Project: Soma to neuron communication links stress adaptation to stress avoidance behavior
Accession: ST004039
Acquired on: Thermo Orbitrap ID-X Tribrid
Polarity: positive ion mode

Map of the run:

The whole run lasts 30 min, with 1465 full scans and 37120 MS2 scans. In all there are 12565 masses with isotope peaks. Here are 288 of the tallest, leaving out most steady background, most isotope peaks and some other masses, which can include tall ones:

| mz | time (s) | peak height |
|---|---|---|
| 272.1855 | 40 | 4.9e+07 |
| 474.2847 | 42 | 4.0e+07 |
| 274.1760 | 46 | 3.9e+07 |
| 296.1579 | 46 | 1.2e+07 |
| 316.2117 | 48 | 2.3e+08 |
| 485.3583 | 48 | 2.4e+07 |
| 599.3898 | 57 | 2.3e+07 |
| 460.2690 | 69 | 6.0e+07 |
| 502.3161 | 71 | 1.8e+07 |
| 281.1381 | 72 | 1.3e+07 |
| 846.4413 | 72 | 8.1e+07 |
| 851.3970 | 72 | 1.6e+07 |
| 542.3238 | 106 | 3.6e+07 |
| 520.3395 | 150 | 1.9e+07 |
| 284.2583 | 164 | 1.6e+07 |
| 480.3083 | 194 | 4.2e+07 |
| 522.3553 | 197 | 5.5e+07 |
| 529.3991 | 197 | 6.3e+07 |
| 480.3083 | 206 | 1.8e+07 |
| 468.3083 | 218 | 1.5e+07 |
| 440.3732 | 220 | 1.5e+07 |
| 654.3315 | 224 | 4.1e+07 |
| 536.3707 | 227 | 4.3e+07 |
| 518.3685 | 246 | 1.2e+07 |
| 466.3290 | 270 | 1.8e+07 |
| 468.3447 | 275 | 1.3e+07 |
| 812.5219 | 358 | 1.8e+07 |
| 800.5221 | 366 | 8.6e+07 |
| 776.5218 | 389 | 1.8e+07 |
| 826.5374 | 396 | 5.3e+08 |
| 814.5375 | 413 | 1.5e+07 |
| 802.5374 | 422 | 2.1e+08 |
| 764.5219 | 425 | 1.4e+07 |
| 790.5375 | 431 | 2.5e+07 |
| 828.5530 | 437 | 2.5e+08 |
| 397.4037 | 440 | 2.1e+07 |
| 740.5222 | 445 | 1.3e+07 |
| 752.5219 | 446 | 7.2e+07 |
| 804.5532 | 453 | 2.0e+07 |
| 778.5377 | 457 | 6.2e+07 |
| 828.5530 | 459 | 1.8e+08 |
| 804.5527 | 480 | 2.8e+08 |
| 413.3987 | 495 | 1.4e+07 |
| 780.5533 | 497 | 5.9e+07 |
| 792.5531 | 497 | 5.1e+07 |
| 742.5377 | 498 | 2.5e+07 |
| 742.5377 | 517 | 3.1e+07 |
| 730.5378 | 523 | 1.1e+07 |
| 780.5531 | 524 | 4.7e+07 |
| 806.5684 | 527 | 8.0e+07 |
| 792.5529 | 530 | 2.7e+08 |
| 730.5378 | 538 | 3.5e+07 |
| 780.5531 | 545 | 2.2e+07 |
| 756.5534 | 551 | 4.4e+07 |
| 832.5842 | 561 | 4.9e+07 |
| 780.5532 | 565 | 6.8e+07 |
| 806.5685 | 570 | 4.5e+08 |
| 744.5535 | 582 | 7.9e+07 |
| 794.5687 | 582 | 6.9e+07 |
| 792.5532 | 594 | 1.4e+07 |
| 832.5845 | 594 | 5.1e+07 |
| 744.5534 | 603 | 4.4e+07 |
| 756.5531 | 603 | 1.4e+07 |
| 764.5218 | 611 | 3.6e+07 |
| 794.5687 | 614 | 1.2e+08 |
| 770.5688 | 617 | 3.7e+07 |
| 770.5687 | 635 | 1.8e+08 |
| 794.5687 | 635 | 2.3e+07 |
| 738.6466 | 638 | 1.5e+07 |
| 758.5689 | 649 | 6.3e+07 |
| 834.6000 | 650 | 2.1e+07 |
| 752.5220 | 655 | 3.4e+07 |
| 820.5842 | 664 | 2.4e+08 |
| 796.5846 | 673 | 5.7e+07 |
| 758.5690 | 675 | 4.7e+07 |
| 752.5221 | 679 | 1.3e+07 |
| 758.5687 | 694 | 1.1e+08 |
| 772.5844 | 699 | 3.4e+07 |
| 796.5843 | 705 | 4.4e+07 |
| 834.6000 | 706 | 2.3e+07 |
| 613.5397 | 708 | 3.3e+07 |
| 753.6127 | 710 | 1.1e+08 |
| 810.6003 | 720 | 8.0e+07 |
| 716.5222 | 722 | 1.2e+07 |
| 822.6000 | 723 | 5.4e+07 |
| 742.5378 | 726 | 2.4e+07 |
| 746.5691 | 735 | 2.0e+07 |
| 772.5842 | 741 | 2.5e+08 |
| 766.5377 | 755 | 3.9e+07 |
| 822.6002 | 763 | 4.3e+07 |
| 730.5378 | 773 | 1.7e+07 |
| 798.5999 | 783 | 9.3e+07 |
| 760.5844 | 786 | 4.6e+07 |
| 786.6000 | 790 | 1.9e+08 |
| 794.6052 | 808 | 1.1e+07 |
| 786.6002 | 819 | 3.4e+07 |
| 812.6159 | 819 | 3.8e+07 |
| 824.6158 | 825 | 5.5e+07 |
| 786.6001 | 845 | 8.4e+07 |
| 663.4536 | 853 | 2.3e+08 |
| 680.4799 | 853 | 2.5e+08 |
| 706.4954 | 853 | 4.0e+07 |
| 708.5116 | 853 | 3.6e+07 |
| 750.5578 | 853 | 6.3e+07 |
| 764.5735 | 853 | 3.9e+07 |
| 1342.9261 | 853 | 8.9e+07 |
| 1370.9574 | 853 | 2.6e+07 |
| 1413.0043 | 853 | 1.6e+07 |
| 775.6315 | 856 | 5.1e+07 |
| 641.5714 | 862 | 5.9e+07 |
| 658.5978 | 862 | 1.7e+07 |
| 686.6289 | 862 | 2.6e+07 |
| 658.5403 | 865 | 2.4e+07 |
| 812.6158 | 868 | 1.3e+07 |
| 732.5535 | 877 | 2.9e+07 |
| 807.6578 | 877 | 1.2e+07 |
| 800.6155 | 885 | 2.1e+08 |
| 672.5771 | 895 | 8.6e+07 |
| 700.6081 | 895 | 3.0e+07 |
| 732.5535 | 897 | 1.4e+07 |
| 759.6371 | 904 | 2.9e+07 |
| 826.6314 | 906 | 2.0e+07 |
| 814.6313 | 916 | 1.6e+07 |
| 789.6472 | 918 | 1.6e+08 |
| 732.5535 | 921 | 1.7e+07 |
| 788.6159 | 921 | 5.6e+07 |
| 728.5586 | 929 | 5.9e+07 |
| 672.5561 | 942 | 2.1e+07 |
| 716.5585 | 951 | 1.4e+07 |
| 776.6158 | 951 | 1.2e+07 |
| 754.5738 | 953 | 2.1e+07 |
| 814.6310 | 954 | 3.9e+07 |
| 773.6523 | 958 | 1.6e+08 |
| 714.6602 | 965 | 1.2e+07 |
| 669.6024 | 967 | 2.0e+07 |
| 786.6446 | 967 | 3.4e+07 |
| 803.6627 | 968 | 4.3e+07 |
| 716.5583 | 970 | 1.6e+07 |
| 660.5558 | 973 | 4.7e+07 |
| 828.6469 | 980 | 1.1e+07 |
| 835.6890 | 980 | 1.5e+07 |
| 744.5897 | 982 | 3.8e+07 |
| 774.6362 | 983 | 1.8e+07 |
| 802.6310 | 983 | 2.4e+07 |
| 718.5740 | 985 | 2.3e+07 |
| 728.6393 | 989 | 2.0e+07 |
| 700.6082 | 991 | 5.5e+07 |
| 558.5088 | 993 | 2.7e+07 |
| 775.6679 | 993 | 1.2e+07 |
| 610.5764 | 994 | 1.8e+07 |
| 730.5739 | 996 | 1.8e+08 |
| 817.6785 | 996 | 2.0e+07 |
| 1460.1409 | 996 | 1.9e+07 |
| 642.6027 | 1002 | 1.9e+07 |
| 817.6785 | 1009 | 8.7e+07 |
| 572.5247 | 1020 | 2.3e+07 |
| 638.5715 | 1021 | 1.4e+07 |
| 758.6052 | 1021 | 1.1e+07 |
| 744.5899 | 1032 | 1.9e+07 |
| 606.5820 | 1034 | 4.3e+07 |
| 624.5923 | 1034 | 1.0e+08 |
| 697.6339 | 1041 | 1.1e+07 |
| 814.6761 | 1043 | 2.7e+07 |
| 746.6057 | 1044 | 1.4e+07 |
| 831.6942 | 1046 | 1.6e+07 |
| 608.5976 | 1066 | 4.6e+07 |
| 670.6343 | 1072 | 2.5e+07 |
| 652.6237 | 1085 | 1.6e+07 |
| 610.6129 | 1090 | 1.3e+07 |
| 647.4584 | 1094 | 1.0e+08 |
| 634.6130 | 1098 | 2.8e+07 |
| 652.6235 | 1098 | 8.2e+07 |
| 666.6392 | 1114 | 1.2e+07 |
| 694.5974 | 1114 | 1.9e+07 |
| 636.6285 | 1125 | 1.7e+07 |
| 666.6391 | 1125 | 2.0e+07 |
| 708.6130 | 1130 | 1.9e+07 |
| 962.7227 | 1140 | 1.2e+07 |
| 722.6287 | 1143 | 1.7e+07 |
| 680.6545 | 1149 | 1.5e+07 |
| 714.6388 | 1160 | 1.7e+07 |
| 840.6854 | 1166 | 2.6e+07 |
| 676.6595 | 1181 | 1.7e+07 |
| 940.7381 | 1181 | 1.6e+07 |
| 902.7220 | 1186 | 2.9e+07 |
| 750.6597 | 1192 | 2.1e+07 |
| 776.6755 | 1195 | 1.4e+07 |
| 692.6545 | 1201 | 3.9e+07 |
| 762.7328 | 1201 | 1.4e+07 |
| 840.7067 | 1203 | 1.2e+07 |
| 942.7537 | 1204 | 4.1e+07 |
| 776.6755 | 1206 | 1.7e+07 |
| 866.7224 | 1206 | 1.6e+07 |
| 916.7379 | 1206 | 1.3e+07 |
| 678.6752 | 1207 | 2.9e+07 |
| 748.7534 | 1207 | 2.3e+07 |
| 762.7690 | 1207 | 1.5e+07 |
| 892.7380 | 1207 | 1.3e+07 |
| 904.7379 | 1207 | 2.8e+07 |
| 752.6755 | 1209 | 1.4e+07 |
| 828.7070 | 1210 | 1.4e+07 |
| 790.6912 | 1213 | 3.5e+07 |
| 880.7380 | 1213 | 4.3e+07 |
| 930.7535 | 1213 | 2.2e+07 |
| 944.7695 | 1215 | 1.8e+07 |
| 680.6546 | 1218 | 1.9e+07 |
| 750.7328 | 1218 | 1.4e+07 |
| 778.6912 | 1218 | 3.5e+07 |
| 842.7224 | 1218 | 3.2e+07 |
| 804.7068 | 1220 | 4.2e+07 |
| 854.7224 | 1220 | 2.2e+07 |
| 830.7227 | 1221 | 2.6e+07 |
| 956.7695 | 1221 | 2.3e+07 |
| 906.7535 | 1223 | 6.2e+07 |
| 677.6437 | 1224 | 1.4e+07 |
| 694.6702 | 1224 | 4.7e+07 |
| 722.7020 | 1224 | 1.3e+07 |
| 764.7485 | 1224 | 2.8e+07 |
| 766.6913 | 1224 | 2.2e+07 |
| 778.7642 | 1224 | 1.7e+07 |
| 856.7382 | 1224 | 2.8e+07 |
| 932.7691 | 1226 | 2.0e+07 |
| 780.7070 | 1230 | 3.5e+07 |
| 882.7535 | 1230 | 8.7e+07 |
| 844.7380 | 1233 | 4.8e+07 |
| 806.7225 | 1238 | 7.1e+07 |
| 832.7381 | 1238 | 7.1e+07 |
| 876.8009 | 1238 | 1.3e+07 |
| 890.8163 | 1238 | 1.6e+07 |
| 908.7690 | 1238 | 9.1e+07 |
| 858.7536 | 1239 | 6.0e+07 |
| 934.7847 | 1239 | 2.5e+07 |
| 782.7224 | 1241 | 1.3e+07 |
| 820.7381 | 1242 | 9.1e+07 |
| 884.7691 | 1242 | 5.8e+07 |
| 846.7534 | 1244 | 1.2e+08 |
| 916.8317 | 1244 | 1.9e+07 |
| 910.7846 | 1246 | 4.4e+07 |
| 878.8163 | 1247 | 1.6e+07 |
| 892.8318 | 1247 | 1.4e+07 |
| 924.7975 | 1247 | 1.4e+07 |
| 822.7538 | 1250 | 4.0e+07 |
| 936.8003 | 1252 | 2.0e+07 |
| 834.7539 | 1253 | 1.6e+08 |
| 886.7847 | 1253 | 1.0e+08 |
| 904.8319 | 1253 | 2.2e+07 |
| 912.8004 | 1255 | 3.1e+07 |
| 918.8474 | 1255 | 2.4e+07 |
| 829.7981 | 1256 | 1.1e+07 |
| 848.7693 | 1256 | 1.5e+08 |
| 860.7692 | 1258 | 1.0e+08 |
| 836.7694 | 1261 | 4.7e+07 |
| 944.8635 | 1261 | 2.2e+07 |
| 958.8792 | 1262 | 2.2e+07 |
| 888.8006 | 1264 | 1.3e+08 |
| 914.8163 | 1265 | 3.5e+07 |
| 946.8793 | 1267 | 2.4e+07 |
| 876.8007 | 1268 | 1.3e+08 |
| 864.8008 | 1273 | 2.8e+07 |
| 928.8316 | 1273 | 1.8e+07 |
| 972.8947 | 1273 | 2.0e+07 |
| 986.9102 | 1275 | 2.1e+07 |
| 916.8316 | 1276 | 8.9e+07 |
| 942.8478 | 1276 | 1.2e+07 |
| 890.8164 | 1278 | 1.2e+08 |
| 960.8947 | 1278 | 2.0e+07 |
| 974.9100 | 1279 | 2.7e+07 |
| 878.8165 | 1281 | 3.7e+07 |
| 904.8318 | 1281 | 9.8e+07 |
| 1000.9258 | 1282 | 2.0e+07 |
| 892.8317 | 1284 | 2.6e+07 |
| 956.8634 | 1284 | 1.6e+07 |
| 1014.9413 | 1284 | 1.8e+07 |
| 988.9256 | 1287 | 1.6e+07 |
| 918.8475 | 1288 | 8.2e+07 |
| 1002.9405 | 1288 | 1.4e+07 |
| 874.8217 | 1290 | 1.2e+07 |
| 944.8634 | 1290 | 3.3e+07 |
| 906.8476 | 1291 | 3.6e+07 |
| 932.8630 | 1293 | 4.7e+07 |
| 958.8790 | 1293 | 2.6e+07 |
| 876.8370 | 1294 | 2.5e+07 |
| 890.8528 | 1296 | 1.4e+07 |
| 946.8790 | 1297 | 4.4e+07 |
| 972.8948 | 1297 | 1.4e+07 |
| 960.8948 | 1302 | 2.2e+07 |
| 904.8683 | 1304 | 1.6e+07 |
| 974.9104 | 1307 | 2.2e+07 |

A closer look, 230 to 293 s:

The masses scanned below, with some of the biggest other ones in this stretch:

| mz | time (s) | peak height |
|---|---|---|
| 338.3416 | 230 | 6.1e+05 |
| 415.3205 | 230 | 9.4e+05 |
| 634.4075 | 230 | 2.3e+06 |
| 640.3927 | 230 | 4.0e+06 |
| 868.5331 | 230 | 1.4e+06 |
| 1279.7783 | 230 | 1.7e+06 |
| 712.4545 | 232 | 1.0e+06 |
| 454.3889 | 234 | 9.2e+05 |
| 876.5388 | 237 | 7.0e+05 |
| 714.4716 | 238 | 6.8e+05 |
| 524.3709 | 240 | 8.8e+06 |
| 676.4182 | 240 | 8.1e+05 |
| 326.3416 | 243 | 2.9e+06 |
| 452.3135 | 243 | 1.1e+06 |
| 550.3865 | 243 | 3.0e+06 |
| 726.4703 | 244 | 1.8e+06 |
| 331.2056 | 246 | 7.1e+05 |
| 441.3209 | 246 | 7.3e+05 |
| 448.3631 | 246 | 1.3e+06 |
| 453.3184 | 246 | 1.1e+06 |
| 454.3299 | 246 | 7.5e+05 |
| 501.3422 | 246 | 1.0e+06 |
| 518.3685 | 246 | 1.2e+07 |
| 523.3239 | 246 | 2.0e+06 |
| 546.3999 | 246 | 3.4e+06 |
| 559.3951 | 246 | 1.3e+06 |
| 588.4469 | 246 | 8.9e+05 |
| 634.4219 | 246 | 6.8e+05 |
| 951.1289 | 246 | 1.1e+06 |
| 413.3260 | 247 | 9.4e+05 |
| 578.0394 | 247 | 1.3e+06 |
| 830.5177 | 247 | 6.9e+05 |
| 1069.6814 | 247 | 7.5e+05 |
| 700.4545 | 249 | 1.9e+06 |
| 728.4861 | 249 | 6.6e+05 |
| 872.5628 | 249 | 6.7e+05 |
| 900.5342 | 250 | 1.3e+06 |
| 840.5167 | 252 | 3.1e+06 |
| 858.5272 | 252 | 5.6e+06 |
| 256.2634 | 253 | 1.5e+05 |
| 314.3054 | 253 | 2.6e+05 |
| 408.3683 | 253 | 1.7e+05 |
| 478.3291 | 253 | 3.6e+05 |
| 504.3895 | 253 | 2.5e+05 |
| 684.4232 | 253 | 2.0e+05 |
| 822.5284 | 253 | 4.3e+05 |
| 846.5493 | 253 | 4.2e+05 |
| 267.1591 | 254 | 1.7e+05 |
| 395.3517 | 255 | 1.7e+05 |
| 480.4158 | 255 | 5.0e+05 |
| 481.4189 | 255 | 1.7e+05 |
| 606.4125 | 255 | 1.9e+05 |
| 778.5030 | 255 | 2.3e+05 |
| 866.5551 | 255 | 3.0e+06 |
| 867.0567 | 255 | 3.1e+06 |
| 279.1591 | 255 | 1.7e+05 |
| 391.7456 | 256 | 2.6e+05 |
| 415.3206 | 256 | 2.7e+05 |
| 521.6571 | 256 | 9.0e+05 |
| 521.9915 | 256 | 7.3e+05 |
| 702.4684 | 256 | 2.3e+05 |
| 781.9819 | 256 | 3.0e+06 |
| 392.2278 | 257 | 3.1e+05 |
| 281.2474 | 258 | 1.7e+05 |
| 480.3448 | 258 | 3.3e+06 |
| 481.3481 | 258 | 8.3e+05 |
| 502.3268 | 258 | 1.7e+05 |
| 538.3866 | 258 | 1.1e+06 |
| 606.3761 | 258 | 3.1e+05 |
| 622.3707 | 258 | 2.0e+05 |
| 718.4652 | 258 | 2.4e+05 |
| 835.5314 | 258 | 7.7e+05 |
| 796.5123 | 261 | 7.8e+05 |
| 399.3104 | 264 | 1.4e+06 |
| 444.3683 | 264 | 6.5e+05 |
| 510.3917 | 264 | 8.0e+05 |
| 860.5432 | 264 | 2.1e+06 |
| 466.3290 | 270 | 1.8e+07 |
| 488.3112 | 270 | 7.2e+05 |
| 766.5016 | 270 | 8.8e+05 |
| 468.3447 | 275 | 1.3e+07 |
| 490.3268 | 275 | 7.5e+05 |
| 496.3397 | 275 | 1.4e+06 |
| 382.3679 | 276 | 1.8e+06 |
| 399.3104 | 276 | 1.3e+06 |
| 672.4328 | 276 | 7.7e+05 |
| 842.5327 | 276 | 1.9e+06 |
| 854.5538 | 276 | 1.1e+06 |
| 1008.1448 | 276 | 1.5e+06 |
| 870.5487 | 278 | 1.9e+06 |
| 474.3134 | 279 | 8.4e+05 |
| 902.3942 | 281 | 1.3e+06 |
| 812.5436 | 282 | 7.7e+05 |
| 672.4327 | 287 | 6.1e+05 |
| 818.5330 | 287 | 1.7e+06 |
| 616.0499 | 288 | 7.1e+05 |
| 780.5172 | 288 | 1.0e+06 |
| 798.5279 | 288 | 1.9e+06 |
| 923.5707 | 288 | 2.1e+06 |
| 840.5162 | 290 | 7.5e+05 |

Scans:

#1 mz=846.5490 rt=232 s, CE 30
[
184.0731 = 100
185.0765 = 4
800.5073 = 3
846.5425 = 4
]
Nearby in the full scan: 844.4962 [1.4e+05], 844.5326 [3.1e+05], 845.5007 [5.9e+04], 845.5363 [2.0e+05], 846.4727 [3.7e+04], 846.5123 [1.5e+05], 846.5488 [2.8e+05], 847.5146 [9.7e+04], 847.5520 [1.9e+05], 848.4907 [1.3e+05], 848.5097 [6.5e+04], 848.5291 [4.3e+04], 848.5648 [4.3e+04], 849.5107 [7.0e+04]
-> Best ion formula, uncertain: C44H81NO12P+. (p = 0.81).
Peak formulas, by exact mass: 184.0731 C5H15NO4P+; 846.5425 C44H81NO12P+ (precursor)

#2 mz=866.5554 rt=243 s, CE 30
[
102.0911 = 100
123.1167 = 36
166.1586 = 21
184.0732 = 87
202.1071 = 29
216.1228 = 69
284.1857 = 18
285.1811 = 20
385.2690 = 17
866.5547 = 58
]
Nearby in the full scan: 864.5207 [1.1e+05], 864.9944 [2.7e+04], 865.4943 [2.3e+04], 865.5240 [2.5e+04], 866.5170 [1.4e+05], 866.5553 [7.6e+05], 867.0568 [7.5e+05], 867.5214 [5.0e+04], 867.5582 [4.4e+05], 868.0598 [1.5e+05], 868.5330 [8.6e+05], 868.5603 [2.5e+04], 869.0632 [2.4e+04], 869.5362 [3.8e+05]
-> Small ions: 166.1586 C11H20N+, 123.1167 C9H15+, 102.0911 C5H12NO+. The spectrum may be mixed.

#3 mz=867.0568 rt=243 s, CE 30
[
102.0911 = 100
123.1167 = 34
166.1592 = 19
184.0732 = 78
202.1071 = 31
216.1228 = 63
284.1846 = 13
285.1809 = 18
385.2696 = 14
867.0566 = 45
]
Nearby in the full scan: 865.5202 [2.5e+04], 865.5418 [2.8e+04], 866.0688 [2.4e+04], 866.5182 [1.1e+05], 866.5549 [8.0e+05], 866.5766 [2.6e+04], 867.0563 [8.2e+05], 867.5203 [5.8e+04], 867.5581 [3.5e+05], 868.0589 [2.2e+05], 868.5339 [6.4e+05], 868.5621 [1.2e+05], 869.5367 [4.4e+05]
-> Small ions: 123.1167 C9H15+, 102.0911 C5H12NO+. The spectrum may be mixed.

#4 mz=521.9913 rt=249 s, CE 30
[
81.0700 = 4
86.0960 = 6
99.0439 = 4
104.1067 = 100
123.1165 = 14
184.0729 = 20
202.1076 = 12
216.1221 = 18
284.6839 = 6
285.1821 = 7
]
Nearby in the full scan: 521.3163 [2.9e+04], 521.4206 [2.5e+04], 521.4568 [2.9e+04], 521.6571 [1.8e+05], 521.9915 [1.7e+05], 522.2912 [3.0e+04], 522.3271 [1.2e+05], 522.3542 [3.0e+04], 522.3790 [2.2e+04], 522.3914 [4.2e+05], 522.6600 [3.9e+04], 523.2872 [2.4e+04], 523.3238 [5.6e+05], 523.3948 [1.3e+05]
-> Small ions: 123.1165 C9H15+, 104.1067 C5H14NO+, 86.0960 C5H12N+. The spectrum may be mixed.

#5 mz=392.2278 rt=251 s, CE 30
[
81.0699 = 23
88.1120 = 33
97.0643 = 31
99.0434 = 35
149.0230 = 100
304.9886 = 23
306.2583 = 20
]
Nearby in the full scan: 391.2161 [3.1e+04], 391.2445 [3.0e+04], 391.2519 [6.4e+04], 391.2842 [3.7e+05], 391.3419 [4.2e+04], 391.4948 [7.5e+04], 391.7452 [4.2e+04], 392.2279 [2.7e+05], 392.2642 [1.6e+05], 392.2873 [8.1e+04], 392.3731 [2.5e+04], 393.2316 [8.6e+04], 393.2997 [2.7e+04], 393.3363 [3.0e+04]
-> Best ion formula, uncertain: C18H34NO8+. A better scan would help confirm this. (p = 0.78) The spectrum may be mixed.
Peak formulas, by exact mass: 81.0699 C6H9+; 88.1120 C5H14N+; 97.0643 C6H9O+; 99.0434 C5H7O2+; 149.0230 C8H5O3+

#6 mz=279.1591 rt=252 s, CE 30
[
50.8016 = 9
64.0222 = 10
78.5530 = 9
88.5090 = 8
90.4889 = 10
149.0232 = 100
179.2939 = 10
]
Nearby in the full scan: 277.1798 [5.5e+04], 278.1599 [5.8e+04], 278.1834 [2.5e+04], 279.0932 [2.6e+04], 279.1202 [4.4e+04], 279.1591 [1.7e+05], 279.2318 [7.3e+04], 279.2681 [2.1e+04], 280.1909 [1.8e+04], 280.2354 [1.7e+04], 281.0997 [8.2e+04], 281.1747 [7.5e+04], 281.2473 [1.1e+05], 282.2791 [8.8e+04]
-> Likely formula C16H22O4 ([M+H]+, ion C16H23O4+). (p = 0.75). Class: Benzene and substituted derivatives. A better scan would help confirm this.
Ranked candidates for C16H22O4 [M+H]+: 0.23 Dibutyl phthalate, CCCCOC(=O)c1ccccc1C(=O)OCCCC; 0.04 Diisobutyl phthalate, CC(C)COC(=O)c1ccccc1C(=O)OCC(C)C; 0.04 Octyl hydrogen phthalate, CCCCCCCCOC(=O)c1ccccc1C(=O)O; 0.69 other
Peak formulas, by exact mass: 149.0232 C8H5O3+ (loss of C8H18O)

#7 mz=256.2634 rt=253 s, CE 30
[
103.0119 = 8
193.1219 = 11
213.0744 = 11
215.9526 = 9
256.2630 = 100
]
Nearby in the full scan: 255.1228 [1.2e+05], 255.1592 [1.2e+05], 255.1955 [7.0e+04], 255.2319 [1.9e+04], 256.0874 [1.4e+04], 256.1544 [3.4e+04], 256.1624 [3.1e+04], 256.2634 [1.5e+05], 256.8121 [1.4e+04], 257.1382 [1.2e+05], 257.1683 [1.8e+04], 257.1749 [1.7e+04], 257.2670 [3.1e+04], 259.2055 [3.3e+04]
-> Best ion formula, uncertain: C16H34NO+.

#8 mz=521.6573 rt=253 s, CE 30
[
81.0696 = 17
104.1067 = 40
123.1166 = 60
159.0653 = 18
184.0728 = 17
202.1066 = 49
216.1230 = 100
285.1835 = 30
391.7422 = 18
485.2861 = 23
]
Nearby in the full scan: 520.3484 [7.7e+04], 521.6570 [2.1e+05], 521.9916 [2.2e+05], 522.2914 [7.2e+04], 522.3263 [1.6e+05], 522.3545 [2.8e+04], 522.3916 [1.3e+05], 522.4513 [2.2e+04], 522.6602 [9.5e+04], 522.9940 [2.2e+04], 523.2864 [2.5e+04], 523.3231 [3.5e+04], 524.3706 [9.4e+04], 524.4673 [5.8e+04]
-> Small ions: 159.0653 C7H11O4+, 123.1166 C9H15+, 104.1067 C5H14NO+, 81.0696 C6H9+. The spectrum may be mixed.

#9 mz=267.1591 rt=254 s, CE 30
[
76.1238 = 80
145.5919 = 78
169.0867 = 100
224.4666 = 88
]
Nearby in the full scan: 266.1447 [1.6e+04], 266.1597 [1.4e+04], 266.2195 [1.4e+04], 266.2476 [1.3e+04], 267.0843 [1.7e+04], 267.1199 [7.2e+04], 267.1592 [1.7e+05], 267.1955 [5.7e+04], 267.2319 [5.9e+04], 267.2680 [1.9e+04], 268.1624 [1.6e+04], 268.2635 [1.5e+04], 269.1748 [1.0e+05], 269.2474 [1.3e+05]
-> Best ion formula, uncertain: C15H23O4+. A better scan would help confirm this. Some main peaks are unassigned, so the spectrum may be mixed. The spectrum may be mixed.

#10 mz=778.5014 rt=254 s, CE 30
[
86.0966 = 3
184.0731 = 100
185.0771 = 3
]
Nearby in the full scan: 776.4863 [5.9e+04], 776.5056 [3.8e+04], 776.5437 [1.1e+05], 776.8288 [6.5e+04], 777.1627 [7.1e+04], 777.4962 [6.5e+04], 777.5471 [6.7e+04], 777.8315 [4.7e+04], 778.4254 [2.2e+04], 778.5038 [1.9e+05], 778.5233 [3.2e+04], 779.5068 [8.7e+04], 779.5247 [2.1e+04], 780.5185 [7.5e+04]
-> Best ion formula, uncertain: C43H73NO9P+. This ion alone may not settle the call. (p = 0.51).
Peak formulas, by exact mass: 184.0731 C5H15NO4P+

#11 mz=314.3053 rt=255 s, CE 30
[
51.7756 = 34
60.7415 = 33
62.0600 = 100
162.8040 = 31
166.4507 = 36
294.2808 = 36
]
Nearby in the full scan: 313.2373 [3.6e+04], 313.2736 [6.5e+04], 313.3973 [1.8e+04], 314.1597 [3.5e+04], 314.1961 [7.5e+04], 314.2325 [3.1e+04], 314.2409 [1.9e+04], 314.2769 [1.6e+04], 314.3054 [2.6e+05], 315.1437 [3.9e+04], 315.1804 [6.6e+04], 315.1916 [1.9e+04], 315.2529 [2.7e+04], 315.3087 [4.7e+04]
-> Tentatively Heptadecanoyl Ethanolamide, CCCCCCCCCCCCCCCCC(=O)NCCO or a related isomer (C19H39NO2, [M+H]+).

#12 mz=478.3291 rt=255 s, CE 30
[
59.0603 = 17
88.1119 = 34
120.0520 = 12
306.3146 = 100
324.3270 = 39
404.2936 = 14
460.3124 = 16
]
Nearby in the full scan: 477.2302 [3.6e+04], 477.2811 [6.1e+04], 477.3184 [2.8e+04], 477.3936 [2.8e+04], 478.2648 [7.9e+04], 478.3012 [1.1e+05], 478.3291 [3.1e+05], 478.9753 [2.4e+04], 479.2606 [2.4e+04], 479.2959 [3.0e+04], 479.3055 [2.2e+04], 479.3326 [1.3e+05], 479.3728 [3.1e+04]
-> Probably LPE O-19:2, C24H48NO6P, as [M+H]+. (p = 0.86).
Peak formulas, by exact mass: 88.1119 C5H14N+; 306.3146 C21H40N+ (loss of C3H9O6P)

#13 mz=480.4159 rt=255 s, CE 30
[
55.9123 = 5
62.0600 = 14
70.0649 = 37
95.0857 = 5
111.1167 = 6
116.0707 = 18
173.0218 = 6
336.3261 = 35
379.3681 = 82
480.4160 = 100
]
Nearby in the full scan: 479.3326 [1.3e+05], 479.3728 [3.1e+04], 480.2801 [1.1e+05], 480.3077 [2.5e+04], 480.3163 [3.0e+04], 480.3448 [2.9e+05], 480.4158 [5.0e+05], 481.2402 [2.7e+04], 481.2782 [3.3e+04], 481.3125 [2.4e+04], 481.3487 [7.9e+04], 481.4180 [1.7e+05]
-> Ranked ion formulas (unconfirmed): C28H54N3O3+, score 0.80. Top candidate: [M+H]+ of C28H53N3O3. Under C28H54N3O3+: assigned product ions: 379.3681 C24H47N2O+, 336.3261 C22H42NO+, 116.0707 C5H10NO2+, 111.1167 C8H15+, 95.0857 C7H11+, 70.0649 C4H8N+, 62.0600 C2H8NO+. The spectrum may be mixed.

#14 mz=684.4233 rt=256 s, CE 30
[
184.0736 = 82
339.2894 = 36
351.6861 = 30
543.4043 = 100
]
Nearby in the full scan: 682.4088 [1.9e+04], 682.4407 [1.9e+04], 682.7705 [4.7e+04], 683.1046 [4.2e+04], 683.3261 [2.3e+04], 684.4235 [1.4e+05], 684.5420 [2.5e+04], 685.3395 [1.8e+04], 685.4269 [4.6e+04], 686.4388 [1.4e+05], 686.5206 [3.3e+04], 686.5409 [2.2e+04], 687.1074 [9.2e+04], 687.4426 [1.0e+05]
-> Best ion formula, uncertain: C36H63NO9P+. (p = 0.52). Class: Glycerophospholipids.
Peak formulas, by exact mass: 184.0736 C5H15NO4P+; 339.2894 C21H39O3+; 543.4043 C34H55O5+ (loss of C2H8NO4P)

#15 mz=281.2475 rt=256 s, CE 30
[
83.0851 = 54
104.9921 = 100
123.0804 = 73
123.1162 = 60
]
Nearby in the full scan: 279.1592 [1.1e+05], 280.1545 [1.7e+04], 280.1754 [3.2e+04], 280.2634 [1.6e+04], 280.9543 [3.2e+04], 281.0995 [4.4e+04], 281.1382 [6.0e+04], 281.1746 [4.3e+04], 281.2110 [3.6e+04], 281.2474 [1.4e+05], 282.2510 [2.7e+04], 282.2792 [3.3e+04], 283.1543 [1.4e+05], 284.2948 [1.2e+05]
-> Best ion formula, uncertain: C18H33O2+. (p = 0.67) The spectrum may be mixed.
Peak formulas, by exact mass: 83.0851 C6H11+ (loss of C12H22O2); 123.0804 C8H11O+ (loss of C10H22O); 123.1162 C9H15+ (loss of C9H18O2)

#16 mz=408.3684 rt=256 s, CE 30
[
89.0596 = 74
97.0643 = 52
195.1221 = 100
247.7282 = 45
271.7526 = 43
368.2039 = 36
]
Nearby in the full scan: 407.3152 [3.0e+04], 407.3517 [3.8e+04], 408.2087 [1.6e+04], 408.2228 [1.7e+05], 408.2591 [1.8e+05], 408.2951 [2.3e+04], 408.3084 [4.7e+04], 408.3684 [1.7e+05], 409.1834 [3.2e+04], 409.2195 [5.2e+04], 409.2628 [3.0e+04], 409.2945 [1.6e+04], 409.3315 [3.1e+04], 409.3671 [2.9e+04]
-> Likely formula C22H46O5 ([M+NH4]+, ion C22H50NO5+). (p = 0.79) Class: Organooxygen compounds. A better scan would help confirm this. The spectrum may be mixed.
Ranked candidates for C22H46O5 [M+NH4]+: 0.24 2-[2-[2-(2-tetradecoxyethoxy)ethoxy]ethoxy]ethanol, CCCCCCCCCCCCCCOCCOCCOCCOCCO; 0.76 other
Peak formulas, by exact mass: 97.0643 C6H9O+; 195.1221 C8H19O5+

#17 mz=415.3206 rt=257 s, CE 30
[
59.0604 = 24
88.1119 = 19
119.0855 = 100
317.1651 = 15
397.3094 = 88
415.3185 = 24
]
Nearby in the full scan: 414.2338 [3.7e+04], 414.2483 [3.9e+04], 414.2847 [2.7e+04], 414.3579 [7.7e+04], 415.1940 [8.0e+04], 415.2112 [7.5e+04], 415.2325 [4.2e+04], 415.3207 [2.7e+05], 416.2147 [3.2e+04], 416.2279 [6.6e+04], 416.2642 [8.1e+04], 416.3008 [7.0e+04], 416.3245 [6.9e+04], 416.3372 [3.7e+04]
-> The ion is C27H43O3+. (p = 0.95).
Ranked candidates for C27H42O3 [M+H]+: 0.16 delta7-Dafachronic acid, CC(CCCC(C)C1CCC2C3=CCC4CC(=O)CCC4(C)C3CCC21C)C(=O)O; 0.84 other
Peak formulas, by exact mass: 119.0855 C9H11+; 397.3094 C27H41O2+ (loss of H2O); 415.3185 C27H43O3+ (precursor)

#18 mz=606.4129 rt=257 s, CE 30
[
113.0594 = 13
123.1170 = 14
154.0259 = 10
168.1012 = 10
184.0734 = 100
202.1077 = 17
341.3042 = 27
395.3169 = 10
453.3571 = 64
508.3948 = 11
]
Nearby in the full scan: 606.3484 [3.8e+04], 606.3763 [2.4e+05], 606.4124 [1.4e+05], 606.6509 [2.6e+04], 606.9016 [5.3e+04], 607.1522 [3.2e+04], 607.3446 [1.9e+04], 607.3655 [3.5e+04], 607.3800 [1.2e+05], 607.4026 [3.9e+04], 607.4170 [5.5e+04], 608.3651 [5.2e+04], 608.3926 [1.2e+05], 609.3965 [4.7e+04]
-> Best ion formula, uncertain: C31H61NO8P+. (p = 0.71) Class: Glycerophospholipids. The spectrum may be mixed.
Peak formulas, by exact mass: 113.0594 C6H9O2+; 123.1170 C9H15+; 154.0259 C3H9NO4P+; 168.1012 C9H14NO2+; 184.0734 C5H15NO4P+; 202.1077 C9H16NO4+; 341.3042 C21H41O3+; 453.3571 C27H49O5+ (loss of C4H12NO3P)

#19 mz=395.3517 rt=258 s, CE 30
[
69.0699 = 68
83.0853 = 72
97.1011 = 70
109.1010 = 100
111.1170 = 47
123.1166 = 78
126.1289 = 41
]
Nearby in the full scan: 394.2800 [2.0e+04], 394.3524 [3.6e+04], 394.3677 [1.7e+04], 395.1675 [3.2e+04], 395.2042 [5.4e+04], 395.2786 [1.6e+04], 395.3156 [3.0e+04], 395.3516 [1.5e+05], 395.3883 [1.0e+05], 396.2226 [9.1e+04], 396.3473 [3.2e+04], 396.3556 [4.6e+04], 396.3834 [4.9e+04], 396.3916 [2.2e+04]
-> Best ion formula, uncertain: C25H47O3+. (p = 0.69) The spectrum may be mixed.
Peak formulas, by exact mass: 69.0699 C5H9+; 83.0853 C6H11+; 97.1011 C7H13+; 109.1010 C8H13+; 111.1170 C8H15+; 123.1166 C9H15+

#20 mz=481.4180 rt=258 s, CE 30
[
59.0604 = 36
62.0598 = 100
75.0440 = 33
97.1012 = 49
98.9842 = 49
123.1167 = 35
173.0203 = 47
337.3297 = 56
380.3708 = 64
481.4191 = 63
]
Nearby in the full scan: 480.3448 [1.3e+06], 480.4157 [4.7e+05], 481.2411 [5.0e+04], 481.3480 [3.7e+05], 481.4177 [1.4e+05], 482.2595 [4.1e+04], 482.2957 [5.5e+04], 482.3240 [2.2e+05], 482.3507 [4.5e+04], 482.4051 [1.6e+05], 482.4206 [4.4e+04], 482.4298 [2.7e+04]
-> Small ions: 123.1167 C9H15+, 97.1012 C7H13+, 75.0440 C3H7O2+, 62.0598 C2H8NO+, 59.0604 C2H7N2+. The spectrum may be mixed.

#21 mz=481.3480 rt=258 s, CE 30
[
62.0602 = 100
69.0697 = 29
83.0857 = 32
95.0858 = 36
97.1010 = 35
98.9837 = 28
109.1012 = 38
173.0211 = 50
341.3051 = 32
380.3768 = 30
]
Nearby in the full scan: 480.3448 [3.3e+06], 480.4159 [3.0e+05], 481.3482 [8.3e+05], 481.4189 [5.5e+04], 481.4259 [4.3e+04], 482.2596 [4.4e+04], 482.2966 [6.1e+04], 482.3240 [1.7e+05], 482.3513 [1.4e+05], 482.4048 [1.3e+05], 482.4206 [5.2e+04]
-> Probably LPE O-19:1, C24H50NO6P, as [M+H]+. The selected precursor is its M+1 isotope peak. (p = 0.74)

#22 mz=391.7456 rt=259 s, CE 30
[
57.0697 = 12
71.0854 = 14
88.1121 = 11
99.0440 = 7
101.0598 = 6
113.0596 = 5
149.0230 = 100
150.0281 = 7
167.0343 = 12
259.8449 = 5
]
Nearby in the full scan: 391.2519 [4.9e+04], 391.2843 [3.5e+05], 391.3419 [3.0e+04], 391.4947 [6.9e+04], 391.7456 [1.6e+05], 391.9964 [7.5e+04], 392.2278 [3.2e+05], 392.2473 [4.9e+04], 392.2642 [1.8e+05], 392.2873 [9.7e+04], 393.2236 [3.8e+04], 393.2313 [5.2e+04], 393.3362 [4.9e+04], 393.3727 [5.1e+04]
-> Small ions: 113.0596 C6H9O2+, 101.0598 C5H9O2+, 99.0440 C5H7O2+, 88.1121 C5H14N+, 71.0854 C5H11+, 57.0697 C4H9+. The spectrum may be mixed.

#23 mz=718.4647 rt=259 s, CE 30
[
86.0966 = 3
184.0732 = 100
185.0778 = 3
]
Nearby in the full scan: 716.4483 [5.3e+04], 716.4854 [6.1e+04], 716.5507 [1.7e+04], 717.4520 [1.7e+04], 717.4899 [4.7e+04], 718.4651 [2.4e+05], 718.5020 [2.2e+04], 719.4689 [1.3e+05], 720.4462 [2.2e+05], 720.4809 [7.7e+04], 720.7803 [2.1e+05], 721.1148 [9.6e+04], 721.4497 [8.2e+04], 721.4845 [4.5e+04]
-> Tentatively the lipid PS 31:2 (C37H68NO10P, [M+H]+). A better scan would help confirm this. (p = 0.67).
Peak formulas, by exact mass: 184.0732 C5H15NO4P+

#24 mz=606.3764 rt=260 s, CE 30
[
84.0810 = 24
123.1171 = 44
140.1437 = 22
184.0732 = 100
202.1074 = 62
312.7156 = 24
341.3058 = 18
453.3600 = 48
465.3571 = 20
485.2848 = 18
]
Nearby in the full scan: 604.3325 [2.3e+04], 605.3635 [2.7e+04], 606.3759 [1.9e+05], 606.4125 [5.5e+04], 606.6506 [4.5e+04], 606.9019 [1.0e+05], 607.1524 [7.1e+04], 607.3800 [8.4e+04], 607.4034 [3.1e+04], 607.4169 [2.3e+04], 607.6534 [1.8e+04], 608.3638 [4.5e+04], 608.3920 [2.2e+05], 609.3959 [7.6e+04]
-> Best ion formula, uncertain: C30H57NO9P+. The call may need more than this one scan. (p = 0.82) The spectrum may be mixed.
Peak formulas, by exact mass: 84.0810 C5H10N+; 123.1171 C9H15+; 140.1437 C9H18N+; 184.0732 C5H15NO4P+; 202.1074 C9H16NO4+; 465.3571 C28H49O5+ (loss of C2H8NO4P)

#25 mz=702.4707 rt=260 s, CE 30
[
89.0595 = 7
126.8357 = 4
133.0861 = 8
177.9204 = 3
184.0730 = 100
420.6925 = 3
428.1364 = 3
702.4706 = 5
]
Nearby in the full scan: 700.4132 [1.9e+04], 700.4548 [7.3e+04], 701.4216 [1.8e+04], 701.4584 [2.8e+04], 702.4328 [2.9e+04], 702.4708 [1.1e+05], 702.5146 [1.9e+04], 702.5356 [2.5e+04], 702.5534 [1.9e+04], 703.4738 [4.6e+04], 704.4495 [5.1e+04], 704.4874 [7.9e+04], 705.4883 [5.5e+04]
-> Tentatively the lipid PS O-31:3 (C37H68NO9P, [M+H]+). A better scan would help confirm this. (p = 0.67).
Peak formulas, by exact mass: 184.0730 C5H15NO4P+; 702.4706 C37H69NO9P+ (precursor)

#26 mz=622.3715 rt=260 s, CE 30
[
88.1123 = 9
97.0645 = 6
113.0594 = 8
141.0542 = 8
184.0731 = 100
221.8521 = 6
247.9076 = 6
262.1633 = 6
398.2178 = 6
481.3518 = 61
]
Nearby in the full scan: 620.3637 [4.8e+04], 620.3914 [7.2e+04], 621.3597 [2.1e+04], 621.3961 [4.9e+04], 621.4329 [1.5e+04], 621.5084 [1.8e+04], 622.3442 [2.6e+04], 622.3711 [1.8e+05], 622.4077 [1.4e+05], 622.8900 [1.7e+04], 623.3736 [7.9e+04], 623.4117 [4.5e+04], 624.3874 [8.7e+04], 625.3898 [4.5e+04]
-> The ion is C30H57NO10P+. (p = 0.99). Class: Glycerophospholipids.
Peak formulas, by exact mass: 88.1123 C5H14N+; 97.0645 C6H9O+; 113.0594 C6H9O2+; 141.0542 C7H9O3+; 184.0731 C5H15NO4P+; 481.3518 C28H49O6+ (loss of C2H8NO4P)

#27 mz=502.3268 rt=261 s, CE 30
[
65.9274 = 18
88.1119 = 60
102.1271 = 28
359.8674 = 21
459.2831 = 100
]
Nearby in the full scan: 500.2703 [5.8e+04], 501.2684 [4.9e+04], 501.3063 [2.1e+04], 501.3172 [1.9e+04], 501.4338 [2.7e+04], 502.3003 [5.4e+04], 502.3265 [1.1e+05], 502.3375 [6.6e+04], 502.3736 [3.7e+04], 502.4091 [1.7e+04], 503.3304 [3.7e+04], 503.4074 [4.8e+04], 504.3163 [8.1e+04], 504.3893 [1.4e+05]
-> Probably LPE O-19:1, C24H50NO6P, as [M+Na]+. This ion alone may not settle the call. (p = 0.74) The spectrum may be mixed.
Peak formulas, by exact mass: 88.1119 C5H14N+; 102.1271 C6H16N+; 459.2831 C22H45NaO6P+ (loss of C2H5N)

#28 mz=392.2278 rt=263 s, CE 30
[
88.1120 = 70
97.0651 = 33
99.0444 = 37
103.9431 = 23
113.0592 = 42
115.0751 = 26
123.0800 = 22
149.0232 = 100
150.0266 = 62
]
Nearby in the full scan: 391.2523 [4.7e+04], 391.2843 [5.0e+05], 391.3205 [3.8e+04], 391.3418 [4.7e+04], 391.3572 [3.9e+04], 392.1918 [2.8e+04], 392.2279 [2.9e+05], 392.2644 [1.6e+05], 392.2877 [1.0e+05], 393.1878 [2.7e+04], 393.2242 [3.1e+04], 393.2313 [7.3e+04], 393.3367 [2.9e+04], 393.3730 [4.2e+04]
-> Best ion formula, uncertain: C18H34NO8+. (p = 0.69) The spectrum may be mixed.
Peak formulas, by exact mass: 97.0651 C6H9O+; 99.0444 C5H7O2+; 113.0592 C6H9O2+; 115.0751 C6H11O2+; 123.0800 C8H11O+; 149.0232 C8H5O3+

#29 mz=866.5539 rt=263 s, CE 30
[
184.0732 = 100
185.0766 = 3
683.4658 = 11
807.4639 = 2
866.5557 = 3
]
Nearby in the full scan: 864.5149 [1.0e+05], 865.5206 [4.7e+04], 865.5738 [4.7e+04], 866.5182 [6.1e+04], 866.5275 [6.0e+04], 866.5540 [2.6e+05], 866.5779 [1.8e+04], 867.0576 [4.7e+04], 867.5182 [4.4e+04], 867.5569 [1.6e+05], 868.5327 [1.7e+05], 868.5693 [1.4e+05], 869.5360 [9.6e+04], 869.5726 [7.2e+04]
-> Likely multiply charged ion. This ion alone may not settle the call. (p = 0.90)

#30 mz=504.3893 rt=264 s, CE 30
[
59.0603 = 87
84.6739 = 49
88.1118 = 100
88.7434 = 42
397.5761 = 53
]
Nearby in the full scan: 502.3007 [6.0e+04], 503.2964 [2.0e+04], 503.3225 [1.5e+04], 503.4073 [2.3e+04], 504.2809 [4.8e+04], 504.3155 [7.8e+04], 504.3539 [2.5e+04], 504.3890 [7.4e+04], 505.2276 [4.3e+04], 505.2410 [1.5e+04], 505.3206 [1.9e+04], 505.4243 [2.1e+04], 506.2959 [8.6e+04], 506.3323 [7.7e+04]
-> The ion is C27H54NO7+. A better scan would help confirm this. Some main peaks are unassigned, so the spectrum may be mixed. The spectrum may be mixed.

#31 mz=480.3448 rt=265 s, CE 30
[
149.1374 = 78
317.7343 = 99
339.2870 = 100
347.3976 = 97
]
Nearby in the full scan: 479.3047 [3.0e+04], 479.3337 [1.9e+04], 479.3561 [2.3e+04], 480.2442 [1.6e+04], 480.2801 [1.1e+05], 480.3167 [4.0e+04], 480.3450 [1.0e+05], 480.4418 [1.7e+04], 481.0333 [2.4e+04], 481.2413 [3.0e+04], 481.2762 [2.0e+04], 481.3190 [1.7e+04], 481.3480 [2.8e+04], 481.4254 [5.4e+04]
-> Appears at about the same time as scan 27, and the two masses fit one molecule, C24H50NO6P, as [M+Na]+ there and [M+H]+ here. From this scan alone: Best ion formula, uncertain: C26H51KNO4+. This ion alone may not settle the call. Some main peaks are unassigned, so the spectrum may be mixed. The spectrum may be mixed.

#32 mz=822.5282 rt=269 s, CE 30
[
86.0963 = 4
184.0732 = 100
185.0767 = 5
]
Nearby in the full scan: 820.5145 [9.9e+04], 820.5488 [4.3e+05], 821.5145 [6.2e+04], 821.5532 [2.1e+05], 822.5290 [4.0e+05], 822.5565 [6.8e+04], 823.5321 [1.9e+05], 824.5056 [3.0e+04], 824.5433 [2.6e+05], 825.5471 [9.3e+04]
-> Best ion formula, uncertain: C45H77NO10P+.
Peak formulas, by exact mass: 86.0963 C5H12N+; 184.0732 C5H15NO4P+

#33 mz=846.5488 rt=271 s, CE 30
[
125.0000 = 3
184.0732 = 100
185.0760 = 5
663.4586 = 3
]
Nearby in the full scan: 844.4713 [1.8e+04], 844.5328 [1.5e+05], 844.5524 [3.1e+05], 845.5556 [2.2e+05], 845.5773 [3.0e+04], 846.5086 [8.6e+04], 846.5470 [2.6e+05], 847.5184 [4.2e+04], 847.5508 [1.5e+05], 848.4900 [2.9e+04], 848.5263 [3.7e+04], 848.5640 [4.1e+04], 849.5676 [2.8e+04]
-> Best ion formula, uncertain: C44H81NO12P+. (p = 0.81).
Peak formulas, by exact mass: 184.0732 C5H15NO4P+

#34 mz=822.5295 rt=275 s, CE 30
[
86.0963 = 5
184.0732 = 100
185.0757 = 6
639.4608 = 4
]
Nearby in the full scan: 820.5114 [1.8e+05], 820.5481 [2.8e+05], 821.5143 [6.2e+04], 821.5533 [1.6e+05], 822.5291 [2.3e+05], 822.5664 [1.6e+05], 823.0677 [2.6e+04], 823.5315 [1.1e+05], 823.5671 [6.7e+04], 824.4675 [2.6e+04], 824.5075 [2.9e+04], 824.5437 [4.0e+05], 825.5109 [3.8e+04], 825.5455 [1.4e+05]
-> Best ion formula, uncertain: C45H77NO10P+.
Peak formulas, by exact mass: 86.0963 C5H12N+; 184.0732 C5H15NO4P+

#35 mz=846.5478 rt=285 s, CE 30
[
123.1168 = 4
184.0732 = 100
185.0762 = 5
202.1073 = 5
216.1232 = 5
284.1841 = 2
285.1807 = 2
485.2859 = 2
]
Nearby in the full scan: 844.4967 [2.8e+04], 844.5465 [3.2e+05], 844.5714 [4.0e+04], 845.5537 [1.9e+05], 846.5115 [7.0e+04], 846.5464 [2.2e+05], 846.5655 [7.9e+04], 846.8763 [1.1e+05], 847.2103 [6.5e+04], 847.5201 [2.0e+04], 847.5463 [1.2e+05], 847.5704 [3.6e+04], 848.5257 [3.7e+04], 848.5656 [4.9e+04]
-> Best ion formula, uncertain: C44H81NO12P+. (p = 0.81) The spectrum may be mixed.
Peak formulas, by exact mass: 184.0732 C5H15NO4P+; 202.1073 C9H16NO4+; 216.1232 C10H18NO4+

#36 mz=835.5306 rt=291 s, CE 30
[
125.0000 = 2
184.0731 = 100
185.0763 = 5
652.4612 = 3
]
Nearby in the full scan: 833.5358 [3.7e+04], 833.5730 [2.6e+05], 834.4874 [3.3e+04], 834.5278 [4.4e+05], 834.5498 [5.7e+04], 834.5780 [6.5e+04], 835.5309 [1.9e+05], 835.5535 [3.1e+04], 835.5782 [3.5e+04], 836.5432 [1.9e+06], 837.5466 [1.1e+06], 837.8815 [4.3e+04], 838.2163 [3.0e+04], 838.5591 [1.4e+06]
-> Likely formula C46H76NO10P ([M+H]+, ion C46H77NO10P+). The selected precursor is its M+1 isotope peak. (p = 0.70)

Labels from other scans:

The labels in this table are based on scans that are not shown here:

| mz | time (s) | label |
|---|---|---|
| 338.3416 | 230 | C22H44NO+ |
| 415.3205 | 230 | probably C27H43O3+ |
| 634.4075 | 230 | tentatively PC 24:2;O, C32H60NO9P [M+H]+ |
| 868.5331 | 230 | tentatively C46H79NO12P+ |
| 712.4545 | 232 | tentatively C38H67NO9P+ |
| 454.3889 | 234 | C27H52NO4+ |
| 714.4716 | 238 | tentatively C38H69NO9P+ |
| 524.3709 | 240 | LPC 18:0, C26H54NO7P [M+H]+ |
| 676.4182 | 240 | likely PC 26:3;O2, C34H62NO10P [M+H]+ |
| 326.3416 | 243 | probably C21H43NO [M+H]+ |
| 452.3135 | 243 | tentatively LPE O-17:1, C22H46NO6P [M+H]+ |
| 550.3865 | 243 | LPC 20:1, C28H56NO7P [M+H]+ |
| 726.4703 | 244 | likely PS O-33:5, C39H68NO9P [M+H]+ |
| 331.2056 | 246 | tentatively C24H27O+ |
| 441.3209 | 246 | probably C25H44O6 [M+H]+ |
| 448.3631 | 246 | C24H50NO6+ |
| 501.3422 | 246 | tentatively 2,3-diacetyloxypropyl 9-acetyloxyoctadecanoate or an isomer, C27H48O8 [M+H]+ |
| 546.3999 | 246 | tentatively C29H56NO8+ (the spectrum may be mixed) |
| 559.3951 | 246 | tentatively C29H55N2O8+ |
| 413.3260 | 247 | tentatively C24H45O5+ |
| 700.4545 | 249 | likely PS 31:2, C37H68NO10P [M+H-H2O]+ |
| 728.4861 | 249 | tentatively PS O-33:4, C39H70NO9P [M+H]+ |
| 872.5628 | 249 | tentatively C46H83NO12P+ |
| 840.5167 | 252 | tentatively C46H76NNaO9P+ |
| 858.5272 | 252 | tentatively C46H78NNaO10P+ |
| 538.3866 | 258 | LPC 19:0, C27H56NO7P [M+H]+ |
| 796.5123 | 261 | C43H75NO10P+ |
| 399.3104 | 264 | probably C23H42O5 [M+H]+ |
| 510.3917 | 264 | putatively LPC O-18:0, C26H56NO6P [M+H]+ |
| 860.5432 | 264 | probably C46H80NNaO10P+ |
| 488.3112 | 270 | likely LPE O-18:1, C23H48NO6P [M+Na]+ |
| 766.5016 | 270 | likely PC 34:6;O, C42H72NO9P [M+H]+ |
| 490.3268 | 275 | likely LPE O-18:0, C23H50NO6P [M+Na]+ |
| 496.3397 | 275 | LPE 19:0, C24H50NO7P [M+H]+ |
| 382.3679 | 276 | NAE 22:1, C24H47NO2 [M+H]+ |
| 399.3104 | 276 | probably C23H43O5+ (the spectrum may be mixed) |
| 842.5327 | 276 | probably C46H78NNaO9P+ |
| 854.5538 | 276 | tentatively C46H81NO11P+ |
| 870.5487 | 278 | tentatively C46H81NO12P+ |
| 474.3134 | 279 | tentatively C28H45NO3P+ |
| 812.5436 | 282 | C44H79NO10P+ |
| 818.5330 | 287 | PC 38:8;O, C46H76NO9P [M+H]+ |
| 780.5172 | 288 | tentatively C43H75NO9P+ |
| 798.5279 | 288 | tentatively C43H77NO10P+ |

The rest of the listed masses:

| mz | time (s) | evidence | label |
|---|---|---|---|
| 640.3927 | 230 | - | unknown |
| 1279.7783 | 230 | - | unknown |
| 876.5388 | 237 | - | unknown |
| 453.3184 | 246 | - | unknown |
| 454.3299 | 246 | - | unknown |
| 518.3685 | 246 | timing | probably [M+NH4]+ of the molecule that gives 501.3422 (C27H48O8) |
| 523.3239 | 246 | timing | probably [M+Na]+ of the molecule that gives 501.3422 (C27H48O8) |
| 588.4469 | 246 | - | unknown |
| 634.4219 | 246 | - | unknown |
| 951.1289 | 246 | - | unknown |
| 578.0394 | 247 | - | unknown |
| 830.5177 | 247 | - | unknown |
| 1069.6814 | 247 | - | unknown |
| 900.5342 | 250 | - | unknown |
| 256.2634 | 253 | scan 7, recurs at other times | tentatively C16H34NO+ (perhaps background, or a peak's tail) |
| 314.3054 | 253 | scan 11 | tentatively Heptadecanoyl Ethanolamide or an isomer, C19H39NO2 [M+H]+ |
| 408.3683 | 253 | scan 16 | probably C22H46O5 [M+NH4]+ (the spectrum may be mixed) |
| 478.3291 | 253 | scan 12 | likely LPE O-19:2, C24H48NO6P [M+H]+ |
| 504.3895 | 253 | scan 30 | probably C27H54NO7+ (the spectrum may be mixed) |
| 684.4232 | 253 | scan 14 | tentatively C36H63NO9P+ |
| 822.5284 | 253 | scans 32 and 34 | tentatively C45H77NO10P+ |
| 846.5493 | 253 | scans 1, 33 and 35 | tentatively C44H81NO12P+ |
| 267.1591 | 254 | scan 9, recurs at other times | tentatively C15H23O4+ (the spectrum may be mixed) (perhaps background, or a peak's tail) |
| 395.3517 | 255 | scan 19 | tentatively C25H47O3+ (the spectrum may be mixed) |
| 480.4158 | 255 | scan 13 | unknown |
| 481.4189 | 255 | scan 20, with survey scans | probably an isotope peak of 480.4158 |
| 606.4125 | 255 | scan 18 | tentatively C31H61NO8P+ (the spectrum may be mixed) |
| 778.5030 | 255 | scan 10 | tentatively C43H73NO9P+ |
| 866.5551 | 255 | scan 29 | probably a multiply charged ion |
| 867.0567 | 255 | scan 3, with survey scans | probably an isotope peak of 866.5551 |
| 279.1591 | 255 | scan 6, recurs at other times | probably C16H22O4 [M+H]+ (perhaps background, or a peak's tail) |
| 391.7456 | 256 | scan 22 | unknown |
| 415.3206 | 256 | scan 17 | C27H43O3+ |
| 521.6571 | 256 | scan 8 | unknown |
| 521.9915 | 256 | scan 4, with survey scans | probably an isotope peak of 521.6571 |
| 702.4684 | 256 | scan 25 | tentatively PS O-31:3, C37H68NO9P [M+H]+ |
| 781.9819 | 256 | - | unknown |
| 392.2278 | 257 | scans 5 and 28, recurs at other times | tentatively C18H34NO8+ (the spectrum may be mixed) (perhaps background, or a peak's tail) |
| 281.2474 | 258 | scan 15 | tentatively C18H33O2+ (the spectrum may be mixed) |
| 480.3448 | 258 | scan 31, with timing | tentatively C26H51KNO4+ (the spectrum may be mixed), though it may just be [M+H]+ of the molecule that gives 502.3268 (likely LPE O-19:1) |
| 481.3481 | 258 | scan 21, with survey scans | probably an isotope peak of 480.3448 |
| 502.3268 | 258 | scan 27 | likely LPE O-19:1, C24H50NO6P [M+Na]+ (the spectrum may be mixed) |
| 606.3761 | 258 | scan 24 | tentatively C30H57NO9P+ (the spectrum may be mixed) |
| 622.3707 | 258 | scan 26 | C30H57NO10P+ |
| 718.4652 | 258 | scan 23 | tentatively PS 31:2, C37H68NO10P [M+H]+ |
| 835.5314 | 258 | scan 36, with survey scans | probably an isotope peak of 834.5279 |
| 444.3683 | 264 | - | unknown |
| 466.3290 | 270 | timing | probably [M+H]+ of the molecule that gives 488.3112 (likely LPE O-18:1) |
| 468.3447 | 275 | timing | probably [M+H]+ of the molecule that gives 490.3268 (likely LPE O-18:0) |
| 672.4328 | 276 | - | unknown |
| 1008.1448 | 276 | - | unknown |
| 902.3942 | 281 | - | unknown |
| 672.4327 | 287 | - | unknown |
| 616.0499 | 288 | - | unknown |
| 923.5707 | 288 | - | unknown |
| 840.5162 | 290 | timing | probably [M+Na]+ of the molecule that gives 818.5330 (PC 38:8;O) |

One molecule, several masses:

- At 246 s, 3 masses probably come from one molecule, tentatively 2,3-diacetyloxypropyl 9-acetyloxyoctadecanoate or an isomer (C27H48O8): 501.3422 [M+H]+, 523.3239 [M+Na]+ and 518.3685 [M+NH4]+.
- At 270 s, 2 masses probably come from one molecule, likely LPE O-18:1 (C23H48NO6P): 488.3112 [M+Na]+ and 466.3290 [M+H]+.
- At 275 s, 2 masses probably come from one molecule, likely LPE O-18:0 (C23H50NO6P): 490.3268 [M+Na]+ and 468.3447 [M+H]+.
- At 287 s, 2 masses probably come from one molecule, PC 38:8;O (C46H76NO9P): 818.5330 [M+H]+ and 840.5162 [M+Na]+.